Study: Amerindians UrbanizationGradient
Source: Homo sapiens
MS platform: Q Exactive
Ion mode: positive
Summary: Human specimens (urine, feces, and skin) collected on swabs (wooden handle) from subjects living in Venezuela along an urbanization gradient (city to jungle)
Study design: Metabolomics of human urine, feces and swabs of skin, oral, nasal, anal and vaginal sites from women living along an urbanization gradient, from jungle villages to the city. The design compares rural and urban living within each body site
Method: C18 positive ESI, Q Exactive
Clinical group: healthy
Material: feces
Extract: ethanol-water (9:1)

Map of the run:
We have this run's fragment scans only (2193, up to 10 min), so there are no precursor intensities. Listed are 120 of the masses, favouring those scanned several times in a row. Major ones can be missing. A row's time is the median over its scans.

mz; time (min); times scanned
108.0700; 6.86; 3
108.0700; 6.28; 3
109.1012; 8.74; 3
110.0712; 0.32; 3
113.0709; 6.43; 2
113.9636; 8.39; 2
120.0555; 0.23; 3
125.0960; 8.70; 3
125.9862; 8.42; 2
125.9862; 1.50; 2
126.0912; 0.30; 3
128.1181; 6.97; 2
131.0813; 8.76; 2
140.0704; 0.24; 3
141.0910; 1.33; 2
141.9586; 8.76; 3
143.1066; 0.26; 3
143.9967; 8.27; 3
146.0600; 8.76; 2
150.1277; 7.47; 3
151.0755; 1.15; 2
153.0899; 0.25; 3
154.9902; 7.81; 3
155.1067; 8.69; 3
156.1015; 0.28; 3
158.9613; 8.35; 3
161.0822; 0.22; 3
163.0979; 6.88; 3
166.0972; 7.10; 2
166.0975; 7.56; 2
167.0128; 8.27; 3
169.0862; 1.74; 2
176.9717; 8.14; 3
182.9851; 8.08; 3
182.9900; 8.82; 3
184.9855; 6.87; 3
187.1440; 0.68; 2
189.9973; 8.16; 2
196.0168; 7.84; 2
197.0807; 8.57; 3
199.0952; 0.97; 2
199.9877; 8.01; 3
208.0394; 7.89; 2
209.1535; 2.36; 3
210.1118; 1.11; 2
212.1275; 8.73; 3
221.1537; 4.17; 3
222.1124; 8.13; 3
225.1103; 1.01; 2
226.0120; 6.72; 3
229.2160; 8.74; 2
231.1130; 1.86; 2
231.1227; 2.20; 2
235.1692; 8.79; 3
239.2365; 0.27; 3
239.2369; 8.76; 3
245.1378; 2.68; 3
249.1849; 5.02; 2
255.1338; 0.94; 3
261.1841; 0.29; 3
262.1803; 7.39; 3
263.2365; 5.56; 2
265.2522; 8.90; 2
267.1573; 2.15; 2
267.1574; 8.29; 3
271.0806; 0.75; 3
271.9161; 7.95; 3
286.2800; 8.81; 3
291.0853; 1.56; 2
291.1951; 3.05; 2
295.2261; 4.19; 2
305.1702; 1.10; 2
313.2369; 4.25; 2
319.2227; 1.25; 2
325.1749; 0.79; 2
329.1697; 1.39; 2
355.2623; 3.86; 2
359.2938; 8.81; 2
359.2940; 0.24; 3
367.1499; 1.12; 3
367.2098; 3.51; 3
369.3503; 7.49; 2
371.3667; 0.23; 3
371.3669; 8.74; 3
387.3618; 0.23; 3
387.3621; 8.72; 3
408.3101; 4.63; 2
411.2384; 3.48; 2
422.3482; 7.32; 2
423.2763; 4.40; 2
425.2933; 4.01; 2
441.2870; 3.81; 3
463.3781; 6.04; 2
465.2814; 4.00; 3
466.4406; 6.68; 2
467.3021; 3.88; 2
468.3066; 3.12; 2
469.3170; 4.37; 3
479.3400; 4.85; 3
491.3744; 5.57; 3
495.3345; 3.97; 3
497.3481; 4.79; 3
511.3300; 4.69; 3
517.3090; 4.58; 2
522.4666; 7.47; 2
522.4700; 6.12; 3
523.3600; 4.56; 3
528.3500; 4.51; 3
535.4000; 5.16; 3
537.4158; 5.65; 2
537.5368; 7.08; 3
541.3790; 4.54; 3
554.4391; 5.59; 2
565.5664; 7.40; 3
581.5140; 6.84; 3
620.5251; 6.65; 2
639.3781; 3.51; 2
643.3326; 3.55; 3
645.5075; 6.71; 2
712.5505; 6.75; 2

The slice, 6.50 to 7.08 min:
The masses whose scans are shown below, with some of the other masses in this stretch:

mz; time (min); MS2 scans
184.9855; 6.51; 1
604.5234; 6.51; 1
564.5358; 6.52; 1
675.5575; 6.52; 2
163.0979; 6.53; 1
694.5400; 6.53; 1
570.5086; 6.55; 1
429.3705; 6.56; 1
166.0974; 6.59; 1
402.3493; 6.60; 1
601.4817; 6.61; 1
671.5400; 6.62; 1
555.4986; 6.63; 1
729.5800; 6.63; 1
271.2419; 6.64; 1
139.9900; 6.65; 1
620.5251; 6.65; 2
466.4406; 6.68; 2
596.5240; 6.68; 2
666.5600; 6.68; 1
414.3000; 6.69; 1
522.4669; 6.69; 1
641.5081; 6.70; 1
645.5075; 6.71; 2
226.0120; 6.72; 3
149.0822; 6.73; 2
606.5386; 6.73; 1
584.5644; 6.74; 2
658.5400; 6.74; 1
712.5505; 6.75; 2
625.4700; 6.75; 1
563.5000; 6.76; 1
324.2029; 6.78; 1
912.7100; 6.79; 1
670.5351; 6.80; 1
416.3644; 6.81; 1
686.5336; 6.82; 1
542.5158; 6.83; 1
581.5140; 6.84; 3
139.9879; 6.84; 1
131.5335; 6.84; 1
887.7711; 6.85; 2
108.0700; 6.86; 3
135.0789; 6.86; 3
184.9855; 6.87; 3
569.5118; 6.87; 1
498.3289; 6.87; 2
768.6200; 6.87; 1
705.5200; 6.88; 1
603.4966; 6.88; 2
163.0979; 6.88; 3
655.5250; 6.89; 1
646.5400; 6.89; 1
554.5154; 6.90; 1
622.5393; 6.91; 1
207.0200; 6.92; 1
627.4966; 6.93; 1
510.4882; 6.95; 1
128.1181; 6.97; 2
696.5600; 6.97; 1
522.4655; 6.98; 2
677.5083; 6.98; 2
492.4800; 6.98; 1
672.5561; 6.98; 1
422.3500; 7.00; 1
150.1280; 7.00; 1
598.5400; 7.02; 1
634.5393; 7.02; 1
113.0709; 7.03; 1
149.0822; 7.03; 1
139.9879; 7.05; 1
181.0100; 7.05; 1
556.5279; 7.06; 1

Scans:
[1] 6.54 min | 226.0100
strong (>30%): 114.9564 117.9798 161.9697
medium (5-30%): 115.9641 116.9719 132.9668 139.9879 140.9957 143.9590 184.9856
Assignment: Reads as inorganic or metal-containing ion. Estimated probability 0.80.

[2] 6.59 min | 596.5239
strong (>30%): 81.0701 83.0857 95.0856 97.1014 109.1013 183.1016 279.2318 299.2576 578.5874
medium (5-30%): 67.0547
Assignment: Ion formula probably C36H70NO5+. Estimated probability 0.74.
Peak formulas, by exact mass: m/z 299.2576 C18H35O3+; m/z 279.2318 C18H31O2+; m/z 183.1016 C10H15O3+; m/z 109.1013 C8H13+; m/z 97.1014 C7H13+; m/z 95.0856 C7H11+; m/z 83.0857 C6H11+; m/z 81.0701 C6H9+; m/z 67.0547 C5H7+

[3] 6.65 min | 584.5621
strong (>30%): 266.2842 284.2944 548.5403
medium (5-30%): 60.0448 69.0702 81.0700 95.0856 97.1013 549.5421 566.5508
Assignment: Ion formula probably C36H74NO4+. This ion alone may not settle the call. Estimated probability 0.76.
Peak formulas, by exact mass: m/z 566.5508 C36H72NO3+ (H2O lost); m/z 548.5403 C36H70NO2+ (2 H2O lost); m/z 284.2944 C18H38NO+; m/z 266.2842 C18H36N+; m/z 97.1013 C7H13+; m/z 95.0856 C7H11+; m/z 81.0700 C6H9+; m/z 69.0702 C5H9+; m/z 60.0448 C2H6NO+

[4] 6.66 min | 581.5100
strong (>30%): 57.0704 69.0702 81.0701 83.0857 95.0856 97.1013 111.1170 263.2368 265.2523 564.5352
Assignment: Ion formula probably C36H69O5+. Estimated probability 0.68.
Peak formulas, by exact mass: m/z 265.2523 C18H33O+; m/z 263.2368 C18H31O+; m/z 111.1170 C8H15+; m/z 97.1013 C7H13+; m/z 95.0856 C7H11+; m/z 83.0857 C6H11+; m/z 81.0701 C6H9+; m/z 69.0702 C5H9+; m/z 57.0704 C4H9+

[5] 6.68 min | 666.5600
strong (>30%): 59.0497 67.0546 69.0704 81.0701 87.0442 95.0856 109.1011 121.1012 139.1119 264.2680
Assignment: Small ions: 109.1011 C8H13+, 95.0856 C7H11+, 87.0442 C4H7O2+, 81.0701 C6H9+, 69.0704 C5H9+, 67.0546 C5H7+, 59.0497 C3H7O+. Ranked ion formulas (unconfirmed): C40H77NO4P+ 0.08.

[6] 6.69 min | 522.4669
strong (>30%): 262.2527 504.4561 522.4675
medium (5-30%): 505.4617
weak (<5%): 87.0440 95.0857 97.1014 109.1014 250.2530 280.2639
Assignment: C36H60NO+ fits the precursor's mass; [M+H]+ of C36H59NO. Structure not assigned.
Peak formulas, by exact mass: m/z 522.4675 C36H60NO+ (precursor); m/z 504.4561 C36H58N+ (H2O lost); m/z 262.2527 C18H32N+; m/z 250.2530 C17H32N+

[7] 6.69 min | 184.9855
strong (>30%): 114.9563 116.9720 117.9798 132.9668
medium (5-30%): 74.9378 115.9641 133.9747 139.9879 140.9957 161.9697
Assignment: Reads as inorganic or metal-containing ion. Estimated probability 0.80.

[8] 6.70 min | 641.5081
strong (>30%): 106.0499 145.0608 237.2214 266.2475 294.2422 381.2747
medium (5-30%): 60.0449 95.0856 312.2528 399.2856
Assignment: Likely formula C36H68N2O7 ([M+H]+, ion C36H69N2O7+). Estimated probability 0.98. Likely class: Carboxylic acids and derivatives.
Peak formulas, by exact mass: m/z 399.2856 C21H39N2O5+; m/z 381.2747 C21H37N2O4+; m/z 312.2528 C18H34NO3+; m/z 294.2422 C18H32NO2+; m/z 266.2475 C17H32NO+; m/z 237.2214 C16H29O+; m/z 145.0608 C5H9N2O3+; m/z 106.0499 C3H8NO3+; m/z 95.0856 C7H11+; m/z 60.0449 C2H6NO+
Ranked candidates for C36H68N2O7 [M+H]+: CC(C)CCCCCCCCCCCC(=O)OC(CCCCCCCCCCC(C)C)CC(=O)NCC(=O)NC(CO)C(=O)O, p=0.10; Topostin D (D640), CCCCCCCCCCCCCC(CC(=O)NCC(=O)NC(CO)C(=O)O)OC(=O)CCCCCCCCCCCC(C)C, p=0.08; something else, p=0.82

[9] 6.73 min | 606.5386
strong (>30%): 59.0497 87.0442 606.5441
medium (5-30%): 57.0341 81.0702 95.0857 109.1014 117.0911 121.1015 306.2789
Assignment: Small ions: 109.1014 C8H13+, 95.0857 C7H11+, 87.0442 C4H7O2+, 81.0702 C6H9+, 59.0497 C3H7O+, 57.0341 C3H5O+.

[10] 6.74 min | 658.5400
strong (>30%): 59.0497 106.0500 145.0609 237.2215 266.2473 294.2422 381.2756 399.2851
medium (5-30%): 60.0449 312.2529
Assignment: [M+NH4]+ of C36H68N2O7; a weak lead is CCCCCCCCCCCCCCCCCCC(=O)OC(CCCCC)CCCCCC(=O)NCC(=O)NC(CO)C(=O)O or something close to it. Estimated probability 0.52. Likely class: Carboxylic acids and derivatives.
Peak formulas, by exact mass: m/z 399.2851 C21H39N2O5+; m/z 312.2529 C18H34NO3+; m/z 294.2422 C18H32NO2+; m/z 266.2473 C17H32NO+; m/z 237.2215 C16H29O+; m/z 145.0609 C5H9N2O3+; m/z 106.0500 C3H8NO3+; m/z 60.0449 C2H6NO+; m/z 59.0497 C3H7O+

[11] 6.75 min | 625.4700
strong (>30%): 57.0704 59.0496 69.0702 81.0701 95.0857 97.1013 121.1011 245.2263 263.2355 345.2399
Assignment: Small ions: 97.1013 C7H13+, 95.0857 C7H11+, 81.0701 C6H9+, 69.0702 C5H9+, 59.0496 C3H7O+, 57.0704 C4H9+.

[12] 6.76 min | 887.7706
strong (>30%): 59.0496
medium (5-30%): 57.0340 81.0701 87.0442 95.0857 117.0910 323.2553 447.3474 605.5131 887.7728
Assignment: Small ions: 95.0857 C7H11+, 87.0442 C4H7O2+, 81.0701 C6H9+, 59.0496 C3H7O+, 57.0340 C3H5O+.

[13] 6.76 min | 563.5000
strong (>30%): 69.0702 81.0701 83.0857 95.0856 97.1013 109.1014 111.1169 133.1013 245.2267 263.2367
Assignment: The ion is C36H67O4+. Estimated probability 0.97.
Peak formulas, by exact mass: m/z 263.2367 C18H31O+; m/z 245.2267 C18H29+; m/z 111.1169 C8H15+; m/z 109.1014 C8H13+; m/z 97.1013 C7H13+; m/z 95.0856 C7H11+; m/z 83.0857 C6H11+; m/z 81.0701 C6H9+; m/z 69.0702 C5H9+

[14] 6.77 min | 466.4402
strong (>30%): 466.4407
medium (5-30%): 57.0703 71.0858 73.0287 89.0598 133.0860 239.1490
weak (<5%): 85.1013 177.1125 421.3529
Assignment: Small ions: 89.0598 C4H9O2+, 85.1013 C6H13+, 73.0287 C3H5O2+, 71.0858 C5H11+, 57.0703 C4H9+. Commonly read as 89.0598 (polyethylene glycol unit), though other structures fit.

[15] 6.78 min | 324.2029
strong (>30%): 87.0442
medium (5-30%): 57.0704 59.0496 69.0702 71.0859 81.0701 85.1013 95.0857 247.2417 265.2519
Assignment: Ion formula probably C14H30NO7+. A better scan would help confirm this. Estimated probability 0.76.
Peak formulas, by exact mass: m/z 95.0857 C7H11+; m/z 87.0442 C4H7O2+; m/z 85.1013 C6H13+; m/z 81.0701 C6H9+; m/z 71.0859 C5H11+; m/z 69.0702 C5H9+; m/z 59.0496 C3H7O+; m/z 57.0704 C4H9+

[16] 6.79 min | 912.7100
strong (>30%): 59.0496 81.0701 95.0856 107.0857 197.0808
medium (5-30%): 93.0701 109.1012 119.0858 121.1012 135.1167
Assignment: Likely formula C59H90O6 ([M+NH4]+, ion C59H94NO6+). Estimated probability 0.77.
Peak formulas, by exact mass: m/z 197.0808 C10H13O4+; m/z 119.0858 C9H11+; m/z 109.1012 C8H13+; m/z 107.0857 C8H11+; m/z 95.0856 C7H11+; m/z 93.0701 C7H9+; m/z 81.0701 C6H9+; m/z 59.0496 C3H7O+

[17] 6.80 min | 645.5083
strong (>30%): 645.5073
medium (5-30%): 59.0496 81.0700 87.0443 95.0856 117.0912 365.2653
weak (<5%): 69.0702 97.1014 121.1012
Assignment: Ion formula probably C40H69O6+. Estimated probability 0.55.
Peak formulas, by exact mass: m/z 645.5073 C40H69O6+ (precursor); m/z 117.0912 C6H13O2+; m/z 97.1014 C7H13+; m/z 95.0856 C7H11+; m/z 87.0443 C4H7O2+; m/z 81.0700 C6H9+; m/z 69.0702 C5H9+; m/z 59.0496 C3H7O+

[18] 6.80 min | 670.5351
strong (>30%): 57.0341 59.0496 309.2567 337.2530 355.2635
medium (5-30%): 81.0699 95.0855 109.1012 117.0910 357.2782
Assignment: Likely formula C42H68O5 ([M+NH4]+, ion C42H72NO5+). Estimated probability 0.93. Likely class: Steroids and steroid derivatives.
Peak formulas, by exact mass: m/z 357.2782 C24H37O2+; m/z 355.2635 C24H35O2+; m/z 337.2530 C24H33O+; m/z 309.2567 C23H33+; m/z 117.0910 C6H13O2+; m/z 109.1012 C8H13+; m/z 95.0855 C7H11+; m/z 81.0699 C6H9+; m/z 59.0496 C3H7O+; m/z 57.0341 C3H5O+
Ranked candidates for C42H68O5 [M+NH4]+: CCCCCC=CCC=CCCCCCCCC(=O)OC1CCC2(C)C(CCC3C2CC(=O)C2(C)C(C(C)CCC(=O)O)CCC32)C1 (in silico), p=0.17; something else, p=0.83

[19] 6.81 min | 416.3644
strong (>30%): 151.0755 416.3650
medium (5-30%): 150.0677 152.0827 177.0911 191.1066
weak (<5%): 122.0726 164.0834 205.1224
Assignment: Ranked ion formulas (unconfirmed): C24H51NO2P+ 0.14.

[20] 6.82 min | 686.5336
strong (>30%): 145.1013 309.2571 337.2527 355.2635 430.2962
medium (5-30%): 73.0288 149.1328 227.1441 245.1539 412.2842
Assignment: Likely formula C42H71NO6 ([M+H]+, ion C42H72NO6+). Estimated probability 0.98.
Peak formulas, by exact mass: m/z 430.2962 C26H40NO4+; m/z 412.2842 C26H38NO3+; m/z 355.2635 C24H35O2+; m/z 337.2527 C24H33O+; m/z 309.2571 C23H33+; m/z 245.1539 C16H21O2+; m/z 227.1441 C16H19O+; m/z 149.1328 C11H17+; m/z 145.1013 C11H13+; m/z 73.0288 C3H5O2+
Ranked candidates for C42H71NO6 [M+H]+: CCCCCCCCCCCCCCCC(=O)OC1CCC2(C)C(CCC3C2CC(=O)C2(C)C(C(C)CCC(=O)NCC(=O)O)CCC32)C1 (in silico), p=0.17; something else, p=0.83

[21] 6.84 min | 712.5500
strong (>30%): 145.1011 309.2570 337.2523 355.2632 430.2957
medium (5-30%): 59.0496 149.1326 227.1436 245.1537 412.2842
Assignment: Likely formula C44H73NO6 ([M+H]+, ion C44H74NO6+). Estimated probability 0.94. Likely class: Steroids and steroid derivatives.
Peak formulas, by exact mass: m/z 430.2957 C26H40NO4+; m/z 412.2842 C26H38NO3+; m/z 355.2632 C24H35O2+; m/z 337.2523 C24H33O+; m/z 309.2570 C23H33+; m/z 245.1537 C16H21O2+; m/z 227.1436 C16H19O+; m/z 149.1326 C11H17+; m/z 145.1011 C11H13+; m/z 59.0496 C3H7O+
Ranked candidates for C44H73NO6 [M+H]+: CCCCCCCCC=CCCCCCCCC(=O)OC1CCC2(C)C(CCC3C2CC(=O)C2(C)C(C(C)CCC(=O)NCC(=O)O)CCC32)C1 (in silico), p=0.19; something else, p=0.81

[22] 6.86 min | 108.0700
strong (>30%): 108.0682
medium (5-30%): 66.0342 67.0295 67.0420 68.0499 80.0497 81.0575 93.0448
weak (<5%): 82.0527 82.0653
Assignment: Small ions: 93.0448 C5H5N2+, 80.0497 C5H6N+, 68.0499 C4H6N+, 67.0295 C3H3N2+, 66.0342 C4H4N+.

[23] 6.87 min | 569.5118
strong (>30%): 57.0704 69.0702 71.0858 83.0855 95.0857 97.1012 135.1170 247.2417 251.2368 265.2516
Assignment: Ion formula probably C35H69O5+. Estimated probability 0.84.
Peak formulas, by exact mass: m/z 265.2516 C18H33O+; m/z 251.2368 C17H31O+; m/z 247.2417 C18H31+; m/z 97.1012 C7H13+; m/z 95.0857 C7H11+; m/z 83.0855 C6H11+; m/z 71.0858 C5H11+; m/z 69.0702 C5H9+; m/z 57.0704 C4H9+

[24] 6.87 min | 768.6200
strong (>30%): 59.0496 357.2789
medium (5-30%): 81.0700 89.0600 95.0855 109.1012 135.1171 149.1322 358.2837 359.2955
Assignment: [M+NH4]+ of C48H78O6; a weak lead is CC(CCC(=O)O)C1CCC2C3CCC4CC(OC(=O)CCC(C)C5CCC6C7C(O)CC8CC(O)CCC8(C)C7CCC56C)CCC4(C)C3CCC12C or something close to it. Estimated probability 0.52. Likely class: Steroids and steroid derivatives.
Peak formulas, by exact mass: m/z 359.2955 C24H39O2+; m/z 357.2789 C24H37O2+; m/z 149.1322 C11H17+; m/z 109.1012 C8H13+; m/z 95.0855 C7H11+; m/z 81.0700 C6H9+; m/z 59.0496 C3H7O+
Ranked candidates for C48H78O6 [M+NH4]+: CC(CCC(=O)O)C1CCC2C3CCC4CC(OC(=O)CCC(C)C5CCC6C7C(O)CC8CC(O)CCC8(C)C7CCC56C)CCC4(C)C3CCC12C, p=0.06; CC(CCC(=O)O)C1CCC2C3CCC4CC(OC(=O)CCC(C)C5CCC6C7CC(O)C8CC(O)CCC8(C)C7CCC56C)CCC4(C)C3CCC12C, p=0.05; CC(CCC(=O)OC1CCC2(C)C(C1)CC(O)C1C2CCC2(C)C(C(C)CCC(=O)O)CCC12)C1CCC2C3C(O)CC4CCCCC4(C)C3CCC12C, p=0.04; something else, p=0.85

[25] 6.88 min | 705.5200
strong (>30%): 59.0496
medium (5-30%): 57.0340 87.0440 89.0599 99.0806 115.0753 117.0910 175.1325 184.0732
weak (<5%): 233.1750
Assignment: Small ions: 89.0599 C4H9O2+, 87.0440 C4H7O2+, 59.0496 C3H7O+, 57.0340 C3H5O+. Ranked ion formulas (unconfirmed): C42H74O6P+ 0.30.

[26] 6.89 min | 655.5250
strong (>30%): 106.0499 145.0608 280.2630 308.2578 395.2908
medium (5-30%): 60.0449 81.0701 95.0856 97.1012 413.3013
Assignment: Likely formula C37H70N2O7 ([M+H]+, ion C37H71N2O7+). Estimated probability 1.00.
Peak formulas, by exact mass: m/z 413.3013 C22H41N2O5+; m/z 395.2908 C22H39N2O4+; m/z 308.2578 C19H34NO2+; m/z 280.2630 C18H34NO+; m/z 145.0608 C5H9N2O3+; m/z 106.0499 C3H8NO3+; m/z 97.1012 C7H13+; m/z 95.0856 C7H11+; m/z 81.0701 C6H9+; m/z 60.0449 C2H6NO+

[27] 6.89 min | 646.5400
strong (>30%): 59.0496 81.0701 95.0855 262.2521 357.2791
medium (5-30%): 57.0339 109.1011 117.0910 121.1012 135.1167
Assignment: Ion formula probably C40H72NO5+. Estimated probability 0.63.
Peak formulas, by exact mass: m/z 357.2791 C24H37O2+; m/z 262.2521 C18H32N+; m/z 117.0910 C6H13O2+; m/z 109.1011 C8H13+; m/z 95.0855 C7H11+; m/z 81.0701 C6H9+; m/z 59.0496 C3H7O+; m/z 57.0339 C3H5O+

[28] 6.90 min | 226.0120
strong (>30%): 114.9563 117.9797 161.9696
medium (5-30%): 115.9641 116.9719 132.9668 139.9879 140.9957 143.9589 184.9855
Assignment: Reads as inorganic or metal-containing ion. Estimated probability 0.80.

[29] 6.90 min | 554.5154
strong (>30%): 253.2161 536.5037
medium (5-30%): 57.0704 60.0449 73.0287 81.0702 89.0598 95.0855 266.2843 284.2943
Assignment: Ion formula probably C34H68NO4+. A better scan would help confirm this. Estimated probability 0.77.
Peak formulas, by exact mass: m/z 536.5037 C34H66NO3+ (H2O lost); m/z 284.2943 C18H38NO+; m/z 266.2843 C18H36N+; m/z 253.2161 C16H29O2+; m/z 95.0855 C7H11+; m/z 81.0702 C6H9+; m/z 73.0287 C3H5O2+; m/z 60.0449 C2H6NO+; m/z 57.0704 C4H9+

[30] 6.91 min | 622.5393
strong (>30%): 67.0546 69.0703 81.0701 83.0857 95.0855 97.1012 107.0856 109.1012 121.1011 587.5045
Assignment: Ion formula probably C38H72NO5+.
Peak formulas, by exact mass: m/z 587.5045 C38H67O4+ (H2O + NH3 lost); m/z 109.1012 C8H13+; m/z 107.0856 C8H11+; m/z 97.1012 C7H13+; m/z 95.0855 C7H11+; m/z 83.0857 C6H11+; m/z 81.0701 C6H9+; m/z 69.0703 C5H9+; m/z 67.0546 C5H7+

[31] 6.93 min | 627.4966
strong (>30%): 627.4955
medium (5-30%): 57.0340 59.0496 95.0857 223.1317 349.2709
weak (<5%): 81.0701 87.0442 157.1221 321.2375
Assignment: Ion formula probably C38H68NaO5+.
Peak formulas, by exact mass: m/z 627.4955 C38H68NaO5+ (precursor); m/z 349.2709 C20H38NaO3+; m/z 157.1221 C9H17O2+; m/z 95.0857 C7H11+; m/z 87.0442 C4H7O2+; m/z 81.0701 C6H9+; m/z 59.0496 C3H7O+; m/z 57.0340 C3H5O+

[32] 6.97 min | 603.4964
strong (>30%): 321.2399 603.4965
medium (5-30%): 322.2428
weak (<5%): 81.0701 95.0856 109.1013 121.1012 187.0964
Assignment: Likely formula C36H68O5 ([M+Na]+, ion C36H68NaO5+). Estimated probability 0.90.
Peak formulas, by exact mass: m/z 603.4965 C36H68NaO5+ (precursor); m/z 321.2399 C18H34NaO3+; m/z 95.0856 C7H11+; m/z 81.0701 C6H9+
Ranked candidates for C36H68O5 [M+Na]+: [(Z,12R)-12-hydroxyoctadec-9-enoyl] 12-hydroxyoctadecanoate, CCCCCCC(O)CC=CCCCCCCCC(=O)OC(=O)CCCCCCCCCCC(O)CCCCCC, p=0.07; 12-[(Z,12R)-12-hydroxyoctadec-9-enoyl]oxyoctadecanoic acid, CCCCCCC(O)CC=CCCCCCCCC(=O)OC(CCCCCC)CCCCCCCCCCC(=O)O, p=0.06; something else, p=0.87

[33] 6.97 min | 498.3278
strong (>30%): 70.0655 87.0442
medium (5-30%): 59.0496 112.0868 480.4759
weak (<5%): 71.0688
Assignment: Ion formula probably C23H48NO10+. A better scan would help confirm this. Estimated probability 0.81.
Peak formulas, by exact mass: m/z 87.0442 C4H7O2+; m/z 59.0496 C3H7O+

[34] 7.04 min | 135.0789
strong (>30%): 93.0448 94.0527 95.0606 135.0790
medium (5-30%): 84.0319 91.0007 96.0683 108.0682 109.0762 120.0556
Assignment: Losses from the precursor: HCN to 108.0682. Small ions: 95.0606 C5H7N2+, 93.0448 C5H5N2+.

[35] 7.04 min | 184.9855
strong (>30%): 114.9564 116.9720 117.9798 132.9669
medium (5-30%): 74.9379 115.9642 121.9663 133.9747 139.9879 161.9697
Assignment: Reads as inorganic or metal-containing ion. Estimated probability 0.80.

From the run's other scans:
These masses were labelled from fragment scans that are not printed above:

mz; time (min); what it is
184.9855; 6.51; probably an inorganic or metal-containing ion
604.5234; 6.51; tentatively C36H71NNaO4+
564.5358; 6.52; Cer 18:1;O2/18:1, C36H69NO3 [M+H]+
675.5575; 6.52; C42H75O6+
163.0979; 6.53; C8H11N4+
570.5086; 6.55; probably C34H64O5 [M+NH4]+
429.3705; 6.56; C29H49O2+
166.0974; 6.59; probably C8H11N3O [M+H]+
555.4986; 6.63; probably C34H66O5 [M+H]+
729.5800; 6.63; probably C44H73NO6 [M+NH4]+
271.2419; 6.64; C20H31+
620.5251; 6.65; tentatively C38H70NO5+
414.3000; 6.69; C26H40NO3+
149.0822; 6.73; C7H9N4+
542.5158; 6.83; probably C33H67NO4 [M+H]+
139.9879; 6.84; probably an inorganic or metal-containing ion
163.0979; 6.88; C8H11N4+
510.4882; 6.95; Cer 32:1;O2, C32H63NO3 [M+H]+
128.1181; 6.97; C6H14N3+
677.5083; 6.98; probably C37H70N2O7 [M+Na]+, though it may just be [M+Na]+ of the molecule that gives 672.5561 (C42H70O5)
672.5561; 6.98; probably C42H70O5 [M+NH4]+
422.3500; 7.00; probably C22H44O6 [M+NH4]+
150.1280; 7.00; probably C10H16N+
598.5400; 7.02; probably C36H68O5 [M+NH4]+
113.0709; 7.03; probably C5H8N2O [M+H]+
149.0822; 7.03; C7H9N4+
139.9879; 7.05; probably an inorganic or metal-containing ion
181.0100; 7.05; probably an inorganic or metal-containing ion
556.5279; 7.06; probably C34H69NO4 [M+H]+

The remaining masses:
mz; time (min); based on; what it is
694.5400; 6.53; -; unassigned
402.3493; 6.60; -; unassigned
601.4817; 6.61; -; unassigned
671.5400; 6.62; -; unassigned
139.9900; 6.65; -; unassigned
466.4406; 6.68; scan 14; unassigned
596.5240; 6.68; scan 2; tentatively C36H70NO5+
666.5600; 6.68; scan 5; unassigned
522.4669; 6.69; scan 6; probably C36H59NO [M+H]+
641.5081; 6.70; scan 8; probably C36H68N2O7 [M+H]+
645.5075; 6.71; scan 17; tentatively C40H69O6+
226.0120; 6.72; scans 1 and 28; probably an inorganic or metal-containing ion
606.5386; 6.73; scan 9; unassigned
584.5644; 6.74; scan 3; tentatively C36H74NO4+
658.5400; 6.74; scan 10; tentatively CCCCCCCCCCCCCCCCCCC(=O)OC(CCCCC)CCCCCC(=O)NCC(=O)NC(CO)C(=O)O or an isomer, C36H68N2O7 [M+NH4]+
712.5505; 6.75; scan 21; probably C44H73NO6 [M+H]+
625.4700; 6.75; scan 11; unassigned
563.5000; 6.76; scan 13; C36H67O4+
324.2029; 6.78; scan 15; tentatively C14H30NO7+
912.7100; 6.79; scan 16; probably C59H90O6 [M+NH4]+
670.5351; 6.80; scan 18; probably C42H68O5 [M+NH4]+
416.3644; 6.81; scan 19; unassigned
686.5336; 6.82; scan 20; probably C42H71NO6 [M+H]+
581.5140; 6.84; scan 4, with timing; probably [M+H]+ of the molecule that gives 603.4966 (C36H68O5)
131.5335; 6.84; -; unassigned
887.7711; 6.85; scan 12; unassigned
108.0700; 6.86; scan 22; unassigned
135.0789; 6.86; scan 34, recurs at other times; unassigned (perhaps background, or a peak's tail)
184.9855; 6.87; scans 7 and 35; probably an inorganic or metal-containing ion
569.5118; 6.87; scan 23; tentatively C35H69O5+
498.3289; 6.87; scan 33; tentatively C23H48NO10+
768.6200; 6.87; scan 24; tentatively CC(CCC(=O)O)C1CCC2C3CCC4CC(OC(=O)CCC(C)C5CCC6C7C(O)CC8CC(O)CCC8(C)C7CCC56C)CCC4(C)C3CCC12C or an isomer, C48H78O6 [M+NH4]+
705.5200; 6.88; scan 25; unassigned
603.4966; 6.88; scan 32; probably C36H68O5 [M+Na]+
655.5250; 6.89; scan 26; probably C37H70N2O7 [M+H]+
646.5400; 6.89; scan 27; tentatively C40H72NO5+
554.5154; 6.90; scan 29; tentatively C34H68NO4+
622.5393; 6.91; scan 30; tentatively C38H72NO5+
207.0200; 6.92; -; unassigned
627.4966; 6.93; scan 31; tentatively C38H68NaO5+
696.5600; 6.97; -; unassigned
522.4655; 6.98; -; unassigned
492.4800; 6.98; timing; probably [M+H-H2O]+ of the molecule that gives 510.4882 (Cer 32:1;O2)
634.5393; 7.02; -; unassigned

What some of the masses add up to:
- At 6.88 min, 2 masses probably come from one molecule, C36H68O5: 603.4966 [M+Na]+ and 581.5140 [M+H]+.
- At 6.95 min, 2 masses probably come from one molecule, Cer 32:1;O2 (C32H63NO3): 510.4882 [M+H]+ and 492.4800 [M+H-H2O]+.